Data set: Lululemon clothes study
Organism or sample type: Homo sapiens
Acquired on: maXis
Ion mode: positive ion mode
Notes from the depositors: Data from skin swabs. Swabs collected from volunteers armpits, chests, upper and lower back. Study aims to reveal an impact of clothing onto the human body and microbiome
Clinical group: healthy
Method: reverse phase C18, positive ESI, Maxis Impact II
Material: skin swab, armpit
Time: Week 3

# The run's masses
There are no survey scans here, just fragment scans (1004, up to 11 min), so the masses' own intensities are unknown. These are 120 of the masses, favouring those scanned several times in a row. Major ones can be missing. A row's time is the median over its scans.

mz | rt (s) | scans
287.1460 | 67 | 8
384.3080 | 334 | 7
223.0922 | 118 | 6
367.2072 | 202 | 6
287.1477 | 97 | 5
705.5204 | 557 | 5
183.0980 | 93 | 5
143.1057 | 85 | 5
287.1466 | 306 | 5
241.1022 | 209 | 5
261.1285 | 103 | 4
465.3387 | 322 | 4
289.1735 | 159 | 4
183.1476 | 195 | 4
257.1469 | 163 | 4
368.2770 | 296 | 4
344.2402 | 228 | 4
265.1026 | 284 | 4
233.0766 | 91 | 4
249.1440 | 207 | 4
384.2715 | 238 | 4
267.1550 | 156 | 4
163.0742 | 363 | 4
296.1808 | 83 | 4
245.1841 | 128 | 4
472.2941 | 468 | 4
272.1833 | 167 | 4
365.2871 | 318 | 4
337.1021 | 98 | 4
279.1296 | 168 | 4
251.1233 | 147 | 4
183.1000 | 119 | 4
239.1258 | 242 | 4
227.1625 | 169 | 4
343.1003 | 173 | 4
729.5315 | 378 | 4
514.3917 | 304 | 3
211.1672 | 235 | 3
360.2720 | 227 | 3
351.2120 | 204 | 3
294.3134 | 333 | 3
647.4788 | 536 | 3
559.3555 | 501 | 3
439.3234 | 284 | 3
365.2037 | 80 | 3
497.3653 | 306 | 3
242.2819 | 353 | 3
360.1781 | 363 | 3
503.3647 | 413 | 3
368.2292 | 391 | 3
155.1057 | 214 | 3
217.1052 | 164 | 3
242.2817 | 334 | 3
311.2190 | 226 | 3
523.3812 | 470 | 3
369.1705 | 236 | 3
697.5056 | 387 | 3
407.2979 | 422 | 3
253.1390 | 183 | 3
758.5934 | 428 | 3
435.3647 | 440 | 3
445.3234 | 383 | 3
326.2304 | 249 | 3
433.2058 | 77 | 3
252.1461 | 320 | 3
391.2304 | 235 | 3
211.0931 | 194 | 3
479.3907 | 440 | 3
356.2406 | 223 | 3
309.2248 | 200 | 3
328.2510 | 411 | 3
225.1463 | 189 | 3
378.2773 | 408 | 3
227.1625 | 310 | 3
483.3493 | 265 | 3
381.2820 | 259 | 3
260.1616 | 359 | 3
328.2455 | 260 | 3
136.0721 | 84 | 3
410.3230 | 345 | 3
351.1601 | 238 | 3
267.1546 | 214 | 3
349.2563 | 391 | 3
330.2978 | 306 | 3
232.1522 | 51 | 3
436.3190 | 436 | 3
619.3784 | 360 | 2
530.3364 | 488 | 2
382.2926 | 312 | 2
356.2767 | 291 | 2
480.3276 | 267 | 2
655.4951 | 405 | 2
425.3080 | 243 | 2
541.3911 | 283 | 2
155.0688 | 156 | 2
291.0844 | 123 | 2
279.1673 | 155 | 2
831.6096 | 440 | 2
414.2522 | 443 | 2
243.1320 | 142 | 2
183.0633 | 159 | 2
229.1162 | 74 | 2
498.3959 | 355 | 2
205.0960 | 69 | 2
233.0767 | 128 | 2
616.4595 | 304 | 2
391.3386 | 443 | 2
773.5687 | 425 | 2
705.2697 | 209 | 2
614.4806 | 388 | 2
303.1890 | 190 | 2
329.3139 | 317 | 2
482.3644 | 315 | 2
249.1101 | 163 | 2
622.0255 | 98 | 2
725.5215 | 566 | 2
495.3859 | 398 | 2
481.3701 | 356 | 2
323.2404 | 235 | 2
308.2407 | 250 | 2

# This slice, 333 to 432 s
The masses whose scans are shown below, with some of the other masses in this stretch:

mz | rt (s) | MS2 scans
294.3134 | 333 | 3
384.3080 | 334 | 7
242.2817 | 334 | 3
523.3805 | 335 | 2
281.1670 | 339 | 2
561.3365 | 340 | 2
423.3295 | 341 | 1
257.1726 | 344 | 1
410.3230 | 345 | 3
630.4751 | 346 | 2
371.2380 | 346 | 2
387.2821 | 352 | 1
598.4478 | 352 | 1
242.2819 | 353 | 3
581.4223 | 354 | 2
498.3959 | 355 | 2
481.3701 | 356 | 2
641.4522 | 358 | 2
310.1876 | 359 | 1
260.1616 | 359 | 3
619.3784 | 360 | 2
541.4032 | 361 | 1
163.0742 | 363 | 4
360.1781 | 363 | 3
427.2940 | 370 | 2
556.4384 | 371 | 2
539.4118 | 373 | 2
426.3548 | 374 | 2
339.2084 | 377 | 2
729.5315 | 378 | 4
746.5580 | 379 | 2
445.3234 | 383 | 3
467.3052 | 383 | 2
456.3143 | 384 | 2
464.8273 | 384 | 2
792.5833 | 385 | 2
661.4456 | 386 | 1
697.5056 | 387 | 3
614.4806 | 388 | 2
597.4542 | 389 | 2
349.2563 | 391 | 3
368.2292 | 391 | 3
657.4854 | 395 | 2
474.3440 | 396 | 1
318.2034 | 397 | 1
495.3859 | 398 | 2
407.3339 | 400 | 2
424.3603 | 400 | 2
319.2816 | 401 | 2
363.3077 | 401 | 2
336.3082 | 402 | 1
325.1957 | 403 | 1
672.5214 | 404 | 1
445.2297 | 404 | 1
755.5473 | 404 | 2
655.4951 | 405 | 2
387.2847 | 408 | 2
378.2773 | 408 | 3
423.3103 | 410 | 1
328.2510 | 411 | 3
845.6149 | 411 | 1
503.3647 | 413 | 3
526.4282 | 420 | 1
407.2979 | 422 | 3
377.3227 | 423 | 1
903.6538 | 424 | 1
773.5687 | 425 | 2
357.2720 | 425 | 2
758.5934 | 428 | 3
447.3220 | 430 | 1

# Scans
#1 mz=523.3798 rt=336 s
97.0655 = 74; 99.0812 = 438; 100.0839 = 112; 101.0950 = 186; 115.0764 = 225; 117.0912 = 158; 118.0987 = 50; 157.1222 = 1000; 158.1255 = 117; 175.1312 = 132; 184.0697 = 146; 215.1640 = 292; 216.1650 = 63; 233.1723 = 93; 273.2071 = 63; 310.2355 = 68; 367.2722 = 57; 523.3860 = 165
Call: Ion C27H55O9+, likely [M+H]+ of C27H54O9; structure open. Likely class: Organooxygen compounds.
Chance of each structure for C27H54O9 [M+H]+: C=CCOCC(C)OCC(C)OCC(C)OCC(C)OCC(C)OCC(C)OCC(C)OCC(C)O (in silico) (14%); C=CCOC(C)COC(C)COC(C)COC(C)COC(C)COC(C)COC(C)COC(C)CO (in silico) (4%); other (82%)

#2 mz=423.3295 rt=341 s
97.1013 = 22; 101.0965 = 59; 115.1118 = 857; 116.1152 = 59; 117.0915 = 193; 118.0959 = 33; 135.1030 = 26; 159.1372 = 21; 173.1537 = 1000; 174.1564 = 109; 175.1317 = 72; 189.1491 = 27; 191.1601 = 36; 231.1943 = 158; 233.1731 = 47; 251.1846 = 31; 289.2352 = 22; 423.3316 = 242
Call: Ion C22H47O7+, likely [M+H]+ of C22H46O7; structure open. Likely class: Organooxygen compounds.
Chance of each structure for C22H46O7 [M+H]+: CC(C)COC(C)COC(C)COC(C)COC(C)COC(C)COC(C)CO (23%); CCCCOCC(C)OCC(C)OCC(C)OCC(C)OCC(C)OCC(C)O (23%); CCCCOC(C)COC(C)COC(C)COC(C)COC(C)COC(C)CO (15%); other (39%)

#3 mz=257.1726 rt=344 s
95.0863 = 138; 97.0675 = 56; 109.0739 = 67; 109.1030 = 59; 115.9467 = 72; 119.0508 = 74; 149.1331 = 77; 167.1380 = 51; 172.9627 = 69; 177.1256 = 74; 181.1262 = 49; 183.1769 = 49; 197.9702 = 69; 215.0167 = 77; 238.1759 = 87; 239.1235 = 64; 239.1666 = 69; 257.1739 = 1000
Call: Ion formula probably C14H25O4+. This spectrum alone may not be enough to confirm it.

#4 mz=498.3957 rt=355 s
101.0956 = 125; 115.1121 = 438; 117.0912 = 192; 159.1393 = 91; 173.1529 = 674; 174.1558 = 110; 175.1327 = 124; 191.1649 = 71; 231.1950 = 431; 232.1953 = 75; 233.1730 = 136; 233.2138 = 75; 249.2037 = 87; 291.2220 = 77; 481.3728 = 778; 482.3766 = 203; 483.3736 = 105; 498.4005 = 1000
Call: Ion C25H56NO8+, likely [M+NH4]+ of C25H52O8; structure open. Likely class: Organooxygen compounds.

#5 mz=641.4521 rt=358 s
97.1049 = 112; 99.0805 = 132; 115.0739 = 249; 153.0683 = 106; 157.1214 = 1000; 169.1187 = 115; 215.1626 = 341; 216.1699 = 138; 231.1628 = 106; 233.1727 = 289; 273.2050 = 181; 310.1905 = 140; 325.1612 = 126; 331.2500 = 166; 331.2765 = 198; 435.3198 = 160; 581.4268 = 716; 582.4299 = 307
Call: Mass differences fit C2H4O2 to 581.4268.

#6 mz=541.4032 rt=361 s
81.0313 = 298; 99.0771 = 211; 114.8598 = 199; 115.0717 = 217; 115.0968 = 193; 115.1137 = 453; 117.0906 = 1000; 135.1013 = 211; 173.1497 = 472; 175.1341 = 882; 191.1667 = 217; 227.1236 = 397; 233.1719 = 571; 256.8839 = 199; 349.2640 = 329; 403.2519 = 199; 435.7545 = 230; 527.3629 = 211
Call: Low-mass fragments fit 135.1013 C6H15O3+.

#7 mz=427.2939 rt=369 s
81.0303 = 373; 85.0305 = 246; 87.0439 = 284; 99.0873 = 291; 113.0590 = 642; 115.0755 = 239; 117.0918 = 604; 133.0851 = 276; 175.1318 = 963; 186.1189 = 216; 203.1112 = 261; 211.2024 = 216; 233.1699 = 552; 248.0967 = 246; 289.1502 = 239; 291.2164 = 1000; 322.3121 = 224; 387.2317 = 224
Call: Low-mass fragments fit 87.0439 C4H7O2+.

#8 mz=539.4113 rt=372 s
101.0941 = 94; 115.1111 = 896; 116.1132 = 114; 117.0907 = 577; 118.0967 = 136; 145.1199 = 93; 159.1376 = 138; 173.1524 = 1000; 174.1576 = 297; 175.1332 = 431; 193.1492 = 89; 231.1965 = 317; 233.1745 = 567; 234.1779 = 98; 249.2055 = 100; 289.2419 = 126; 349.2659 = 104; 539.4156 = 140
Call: Ion C28H59O9+, likely [M+H]+ of C28H58O9; structure open. Likely class: Organooxygen compounds.
Chance of each structure for C28H58O9 [M+H]+: CCCCOC(C)COC(C)COC(C)COC(C)COC(C)COC(C)COC(C)COC(C)CO (17%); CCCCOCC(C)OCC(C)OCC(C)OCC(C)OCC(C)OCC(C)OCC(C)OCC(C)O (15%); other (68%)

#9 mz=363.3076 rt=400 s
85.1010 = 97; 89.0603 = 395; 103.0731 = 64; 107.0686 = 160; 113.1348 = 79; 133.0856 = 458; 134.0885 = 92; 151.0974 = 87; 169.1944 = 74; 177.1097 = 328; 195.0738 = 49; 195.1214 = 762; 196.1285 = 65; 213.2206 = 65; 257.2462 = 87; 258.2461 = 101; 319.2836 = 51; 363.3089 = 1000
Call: Level 3: C20H42O5 | [M+H]+ | 3,6,9,12-Tetraoxatetracosan-1-ol or isomer | CCCCCCCCCCCCOCCOCCOCCOCCO Chain, branch and double-bond positions are not determined.

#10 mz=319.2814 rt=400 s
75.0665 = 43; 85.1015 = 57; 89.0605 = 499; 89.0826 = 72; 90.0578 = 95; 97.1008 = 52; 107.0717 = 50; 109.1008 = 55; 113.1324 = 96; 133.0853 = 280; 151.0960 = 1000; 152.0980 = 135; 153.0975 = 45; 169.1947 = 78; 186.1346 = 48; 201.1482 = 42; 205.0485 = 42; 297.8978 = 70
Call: Ion formula probably C18H39O4+. Possibly formed in the source.

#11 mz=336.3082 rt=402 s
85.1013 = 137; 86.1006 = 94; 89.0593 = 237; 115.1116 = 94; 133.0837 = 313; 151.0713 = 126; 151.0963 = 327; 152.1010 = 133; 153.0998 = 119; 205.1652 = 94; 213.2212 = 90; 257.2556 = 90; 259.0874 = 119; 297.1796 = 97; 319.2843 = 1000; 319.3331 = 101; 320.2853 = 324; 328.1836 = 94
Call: [M+NH4]+ of C18H38O4; probably Triethylene Glycol Monododecyl Ether, CCCCCCCCCCCCOCCOCCOCCO or a near isomer. Likely class: Organooxygen compounds. A better scan would help confirm this.

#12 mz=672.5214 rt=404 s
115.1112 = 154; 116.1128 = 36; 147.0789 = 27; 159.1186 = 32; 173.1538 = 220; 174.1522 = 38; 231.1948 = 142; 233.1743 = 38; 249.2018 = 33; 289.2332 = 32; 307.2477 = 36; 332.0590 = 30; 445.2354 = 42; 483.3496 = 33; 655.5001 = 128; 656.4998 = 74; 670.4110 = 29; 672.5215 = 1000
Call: Ion formula probably C34H74NO11+. This ion alone may not settle the call.

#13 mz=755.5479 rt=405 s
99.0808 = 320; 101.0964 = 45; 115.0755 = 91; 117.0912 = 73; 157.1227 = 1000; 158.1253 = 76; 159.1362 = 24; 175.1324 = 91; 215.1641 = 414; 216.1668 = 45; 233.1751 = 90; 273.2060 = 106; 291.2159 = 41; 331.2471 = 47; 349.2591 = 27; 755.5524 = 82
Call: Candidate ion formulas, none certain: C46H75O8+, score 0.22.

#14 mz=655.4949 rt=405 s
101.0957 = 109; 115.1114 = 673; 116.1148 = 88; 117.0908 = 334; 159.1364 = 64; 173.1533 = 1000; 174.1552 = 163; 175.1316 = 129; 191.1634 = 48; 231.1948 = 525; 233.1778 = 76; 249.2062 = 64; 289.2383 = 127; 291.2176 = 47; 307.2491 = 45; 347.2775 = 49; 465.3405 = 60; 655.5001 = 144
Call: Ion C34H71O11+, likely [M+H]+ of C34H70O11; structure open. Likely class: Organooxygen compounds.
Chance of each structure for C34H70O11 [M+H]+: CCCCOC(C)COC(C)COC(C)COC(C)COC(C)COC(C)COC(C)COC(C)COC(C)COC(C)CO (23%); CCCCOCC(C)OCC(C)OCC(C)OCC(C)OCC(C)OCC(C)OCC(C)OCC(C)OCC(C)OCC(C)O (in silico) (8%); other (69%)

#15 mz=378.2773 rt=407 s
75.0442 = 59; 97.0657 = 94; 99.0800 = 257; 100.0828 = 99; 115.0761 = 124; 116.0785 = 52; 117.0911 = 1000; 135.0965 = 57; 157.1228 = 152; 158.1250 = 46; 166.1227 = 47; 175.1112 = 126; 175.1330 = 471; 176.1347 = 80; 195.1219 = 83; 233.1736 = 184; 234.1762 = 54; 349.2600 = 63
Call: Candidate ion formulas, none certain: C19H41NO4P+, score 0.08. Low-mass fragments fit 75.0442 C3H7O2+.

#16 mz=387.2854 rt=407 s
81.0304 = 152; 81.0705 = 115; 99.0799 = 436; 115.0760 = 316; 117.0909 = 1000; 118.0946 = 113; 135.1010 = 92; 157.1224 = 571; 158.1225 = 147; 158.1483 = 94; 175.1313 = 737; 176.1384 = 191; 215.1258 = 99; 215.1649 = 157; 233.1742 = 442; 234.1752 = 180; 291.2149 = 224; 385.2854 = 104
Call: Candidate ion formulas, none certain: C20H39N2O5+, score 0.43. Low-mass fragments fit 135.1010 C6H15O3+, 81.0705 C6H9+.

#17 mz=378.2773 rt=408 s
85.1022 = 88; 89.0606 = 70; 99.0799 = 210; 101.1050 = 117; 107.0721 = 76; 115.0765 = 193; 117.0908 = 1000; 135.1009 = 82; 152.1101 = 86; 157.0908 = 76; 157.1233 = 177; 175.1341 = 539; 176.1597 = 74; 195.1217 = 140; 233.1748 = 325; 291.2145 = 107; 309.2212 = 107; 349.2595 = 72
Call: Candidate ion formulas, none certain: C19H41NO4P+, score 0.10. Low-mass fragments fit 135.1009 C6H15O3+, 89.0606 C4H9O2+, 85.1022 C6H13+.

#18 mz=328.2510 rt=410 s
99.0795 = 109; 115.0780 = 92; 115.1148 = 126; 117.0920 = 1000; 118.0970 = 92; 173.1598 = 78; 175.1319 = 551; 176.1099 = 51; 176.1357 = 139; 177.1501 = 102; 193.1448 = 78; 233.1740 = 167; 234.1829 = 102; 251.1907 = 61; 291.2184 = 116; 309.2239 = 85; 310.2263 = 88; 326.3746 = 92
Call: Candidate ion formulas, none certain: C18H34NO4+, score 0.28.

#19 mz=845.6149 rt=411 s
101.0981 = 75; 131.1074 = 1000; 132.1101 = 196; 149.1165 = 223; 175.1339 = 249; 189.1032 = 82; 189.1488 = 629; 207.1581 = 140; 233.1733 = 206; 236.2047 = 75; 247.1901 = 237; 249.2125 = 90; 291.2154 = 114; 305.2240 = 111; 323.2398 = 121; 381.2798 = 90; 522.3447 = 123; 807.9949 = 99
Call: Low-mass fragments fit 149.1165 C7H17O3+.

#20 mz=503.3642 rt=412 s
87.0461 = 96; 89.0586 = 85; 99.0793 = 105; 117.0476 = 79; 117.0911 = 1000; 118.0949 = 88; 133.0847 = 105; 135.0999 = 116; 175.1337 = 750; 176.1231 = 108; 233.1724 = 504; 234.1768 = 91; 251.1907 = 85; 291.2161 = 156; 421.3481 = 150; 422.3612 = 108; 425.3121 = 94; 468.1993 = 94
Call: Low-mass fragments fit 135.0999 C6H15O3+, 89.0586 C4H9O2+.

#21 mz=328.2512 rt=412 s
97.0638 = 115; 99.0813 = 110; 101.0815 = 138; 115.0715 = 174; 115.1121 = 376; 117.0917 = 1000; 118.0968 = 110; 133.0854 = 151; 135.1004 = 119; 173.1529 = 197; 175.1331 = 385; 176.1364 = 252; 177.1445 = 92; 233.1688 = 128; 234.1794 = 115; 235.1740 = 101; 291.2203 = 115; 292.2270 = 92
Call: Candidate ion formulas, none certain: C18H34NO4+, score 0.08.

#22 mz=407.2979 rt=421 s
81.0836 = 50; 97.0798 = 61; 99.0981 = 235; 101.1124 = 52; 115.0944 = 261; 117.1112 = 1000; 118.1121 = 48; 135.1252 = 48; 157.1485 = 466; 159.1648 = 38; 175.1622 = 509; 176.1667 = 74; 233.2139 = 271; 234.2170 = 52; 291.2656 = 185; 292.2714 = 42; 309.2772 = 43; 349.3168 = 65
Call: Ion formula probably C21H43O7+. A better scan would help confirm this. Some main peaks are unassigned, so the spectrum may be mixed.

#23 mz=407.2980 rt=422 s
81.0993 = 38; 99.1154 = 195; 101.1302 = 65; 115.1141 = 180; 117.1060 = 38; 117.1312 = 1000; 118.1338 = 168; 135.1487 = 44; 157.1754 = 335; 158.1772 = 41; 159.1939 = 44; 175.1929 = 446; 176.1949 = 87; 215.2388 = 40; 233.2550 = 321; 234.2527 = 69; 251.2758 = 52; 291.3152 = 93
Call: Ion formula probably C21H43O7+. A better scan would help confirm this. Some main peaks are unassigned, so the spectrum may be mixed.

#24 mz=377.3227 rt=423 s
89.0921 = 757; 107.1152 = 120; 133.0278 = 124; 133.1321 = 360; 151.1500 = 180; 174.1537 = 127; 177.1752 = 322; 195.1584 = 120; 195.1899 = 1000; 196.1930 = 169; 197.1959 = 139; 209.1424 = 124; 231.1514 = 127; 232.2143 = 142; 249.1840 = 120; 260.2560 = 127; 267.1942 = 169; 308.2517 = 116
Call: Ion formula probably C21H45O5+. A better scan would help confirm this.

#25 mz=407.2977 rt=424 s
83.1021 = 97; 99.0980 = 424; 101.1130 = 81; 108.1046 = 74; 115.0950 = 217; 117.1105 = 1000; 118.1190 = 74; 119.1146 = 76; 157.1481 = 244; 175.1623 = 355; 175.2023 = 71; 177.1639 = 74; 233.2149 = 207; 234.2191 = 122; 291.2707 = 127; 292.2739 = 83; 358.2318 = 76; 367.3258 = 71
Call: Ion formula probably C21H43O7+. A better scan would help confirm this. Some main peaks are unassigned, so the spectrum may be mixed.

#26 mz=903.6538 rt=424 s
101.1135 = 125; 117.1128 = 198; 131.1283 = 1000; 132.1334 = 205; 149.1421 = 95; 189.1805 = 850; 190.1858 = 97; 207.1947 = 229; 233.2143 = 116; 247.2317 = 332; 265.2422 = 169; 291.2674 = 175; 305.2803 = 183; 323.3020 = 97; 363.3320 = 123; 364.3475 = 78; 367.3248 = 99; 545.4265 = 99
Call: Low-mass fragments fit 131.1283 C5H15N4+, 117.1128 C4H13N4+.

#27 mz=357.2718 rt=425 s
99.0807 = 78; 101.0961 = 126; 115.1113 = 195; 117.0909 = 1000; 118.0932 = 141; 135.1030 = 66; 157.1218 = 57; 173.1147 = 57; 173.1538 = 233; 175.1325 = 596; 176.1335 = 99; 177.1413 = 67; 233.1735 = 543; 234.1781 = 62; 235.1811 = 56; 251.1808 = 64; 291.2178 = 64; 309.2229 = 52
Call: Candidate ion formulas, none certain: C19H37N2O4+, score 0.10.

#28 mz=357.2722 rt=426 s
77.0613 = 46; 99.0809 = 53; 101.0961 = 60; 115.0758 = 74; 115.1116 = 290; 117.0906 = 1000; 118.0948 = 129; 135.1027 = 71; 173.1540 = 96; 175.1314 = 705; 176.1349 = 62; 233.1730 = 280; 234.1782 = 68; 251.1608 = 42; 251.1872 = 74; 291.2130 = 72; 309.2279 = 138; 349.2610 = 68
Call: Candidate ion formulas, none certain: C19H37N2O4+, score 0.16.

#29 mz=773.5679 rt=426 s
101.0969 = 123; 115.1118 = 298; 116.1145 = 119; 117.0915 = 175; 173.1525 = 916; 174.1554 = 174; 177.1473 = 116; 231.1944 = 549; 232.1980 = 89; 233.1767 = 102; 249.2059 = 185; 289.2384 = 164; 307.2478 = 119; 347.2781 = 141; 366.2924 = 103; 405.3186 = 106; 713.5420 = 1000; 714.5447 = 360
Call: Mass differences fit C2H4O2 to 713.5420.

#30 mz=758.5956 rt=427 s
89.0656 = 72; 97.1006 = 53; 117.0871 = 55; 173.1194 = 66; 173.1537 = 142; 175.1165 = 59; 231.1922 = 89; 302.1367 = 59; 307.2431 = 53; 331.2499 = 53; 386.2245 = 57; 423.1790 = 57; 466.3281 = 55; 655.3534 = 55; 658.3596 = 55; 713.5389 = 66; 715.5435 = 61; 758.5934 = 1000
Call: Mass differences fit C2H7N to 713.5389. Low-mass fragments fit 97.1006 C7H13+.

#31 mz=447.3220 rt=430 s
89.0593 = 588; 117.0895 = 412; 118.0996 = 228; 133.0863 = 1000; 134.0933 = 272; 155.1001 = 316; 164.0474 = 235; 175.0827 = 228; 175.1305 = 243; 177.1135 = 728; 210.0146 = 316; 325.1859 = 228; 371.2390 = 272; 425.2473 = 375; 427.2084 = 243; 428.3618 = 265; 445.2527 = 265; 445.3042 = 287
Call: Low-mass fragments fit 89.0593 C4H9O2+. Often a marker: 89.0593 (polyethylene glycol unit); isomers are possible.

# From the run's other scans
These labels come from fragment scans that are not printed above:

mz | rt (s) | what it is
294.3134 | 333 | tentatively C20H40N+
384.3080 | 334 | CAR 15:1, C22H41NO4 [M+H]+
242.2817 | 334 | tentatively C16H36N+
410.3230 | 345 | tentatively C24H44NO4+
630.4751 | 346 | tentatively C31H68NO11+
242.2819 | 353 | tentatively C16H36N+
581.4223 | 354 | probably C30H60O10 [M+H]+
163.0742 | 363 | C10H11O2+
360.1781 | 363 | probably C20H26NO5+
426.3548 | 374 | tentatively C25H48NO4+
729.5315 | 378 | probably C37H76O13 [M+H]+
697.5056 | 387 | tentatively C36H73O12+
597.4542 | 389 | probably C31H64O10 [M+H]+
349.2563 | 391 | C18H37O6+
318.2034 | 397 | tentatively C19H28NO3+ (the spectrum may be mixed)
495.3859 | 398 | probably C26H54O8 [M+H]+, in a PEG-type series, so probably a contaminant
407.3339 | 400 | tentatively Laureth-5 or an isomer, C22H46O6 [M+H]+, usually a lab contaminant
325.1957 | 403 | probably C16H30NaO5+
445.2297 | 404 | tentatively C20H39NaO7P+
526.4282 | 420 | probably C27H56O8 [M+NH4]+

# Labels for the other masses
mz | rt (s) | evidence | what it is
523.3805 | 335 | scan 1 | probably C27H54O9 [M+H]+
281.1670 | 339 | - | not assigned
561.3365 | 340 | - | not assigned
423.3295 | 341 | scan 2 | probably C22H46O7 [M+H]+
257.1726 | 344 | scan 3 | tentatively C14H25O4+
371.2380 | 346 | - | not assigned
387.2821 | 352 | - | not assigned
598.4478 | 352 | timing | probably [M+NH4]+ of the molecule that gives 581.4223 (C30H60O10)
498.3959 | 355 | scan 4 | probably C25H52O8 [M+NH4]+
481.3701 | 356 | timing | probably [M+H]+ of the molecule that gives 498.3959 (C25H52O8)
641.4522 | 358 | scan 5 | not assigned
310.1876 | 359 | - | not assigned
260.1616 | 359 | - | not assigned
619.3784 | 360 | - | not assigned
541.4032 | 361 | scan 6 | not assigned
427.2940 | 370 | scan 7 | not assigned
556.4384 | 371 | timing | probably [M+NH4]+ of the molecule that gives 539.4118 (C28H58O9)
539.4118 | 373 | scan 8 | probably C28H58O9 [M+H]+
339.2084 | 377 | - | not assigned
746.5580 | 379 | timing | probably [M+NH4]+ of the molecule that gives 729.5315 (C37H76O13)
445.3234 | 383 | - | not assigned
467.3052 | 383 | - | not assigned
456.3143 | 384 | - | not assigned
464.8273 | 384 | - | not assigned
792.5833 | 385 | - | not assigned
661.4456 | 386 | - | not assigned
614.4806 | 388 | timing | probably [M+NH4]+ of the molecule that gives 597.4542 (C31H64O10)
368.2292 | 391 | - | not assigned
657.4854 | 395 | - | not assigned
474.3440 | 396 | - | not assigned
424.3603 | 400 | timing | probably [M+NH4]+ of the molecule that gives 407.3339 (tentatively Laureth-5 or an isomer), usually a lab contaminant
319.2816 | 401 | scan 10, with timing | probably [M+H]+ of the molecule that gives 336.3082 (likely Triethylene Glycol Monododecyl Ether or an isomer), usually a lab contaminant
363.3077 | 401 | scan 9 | tentatively 3,6,9,12-Tetraoxatetracosan-1-ol or an isomer, C20H42O5 [M+H]+, usually a lab contaminant
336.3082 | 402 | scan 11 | likely Triethylene Glycol Monododecyl Ether or an isomer, C18H38O4 [M+NH4]+, usually a lab contaminant
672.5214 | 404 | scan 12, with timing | probably [M+NH4]+ of the molecule that gives 655.4951 (C34H70O11)
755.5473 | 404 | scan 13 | not assigned
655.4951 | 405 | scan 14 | probably C34H70O11 [M+H]+
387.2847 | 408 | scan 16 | not assigned
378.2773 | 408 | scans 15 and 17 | not assigned
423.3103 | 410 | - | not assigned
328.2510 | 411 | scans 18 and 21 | not assigned
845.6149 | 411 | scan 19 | not assigned
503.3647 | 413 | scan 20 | not assigned
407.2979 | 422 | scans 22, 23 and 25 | tentatively C21H43O7+ (the spectrum may be mixed)
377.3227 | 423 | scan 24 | tentatively C21H45O5+
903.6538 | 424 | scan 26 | not assigned
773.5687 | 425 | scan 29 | not assigned
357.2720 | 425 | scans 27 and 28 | not assigned
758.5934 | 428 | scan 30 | not assigned
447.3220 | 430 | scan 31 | not assigned

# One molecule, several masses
- At 354 s, 2 masses probably come from one molecule, C30H60O10: 581.4223 [M+H]+ and 598.4478 [M+NH4]+.
- At 355 s, 2 masses probably come from one molecule, C25H52O8: 498.3959 [M+NH4]+ and 481.3701 [M+H]+.
- At 373 s, 2 masses probably come from one molecule, C28H58O9: 539.4118 [M+H]+ and 556.4384 [M+NH4]+.
- At 378 s, 2 masses probably come from one molecule, C37H76O13: 729.5315 [M+H]+ and 746.5580 [M+NH4]+.
- At 389 s, 2 masses probably come from one molecule, C31H64O10: 597.4542 [M+H]+ and 614.4806 [M+NH4]+.
- At 400 s, 2 masses probably come from one molecule, tentatively Laureth-5 or an isomer (C22H46O6), usually a lab contaminant: 407.3339 [M+H]+ and 424.3603 [M+NH4]+.
- At 402 s, 2 masses probably come from one molecule, likely Triethylene Glycol Monododecyl Ether or an isomer (C18H38O4), usually a lab contaminant: 336.3082 [M+NH4]+ and 319.2816 [M+H]+.
- At 405 s, 2 masses probably come from one molecule, C34H70O11: 655.4951 [M+H]+ and 672.5214 [M+NH4]+.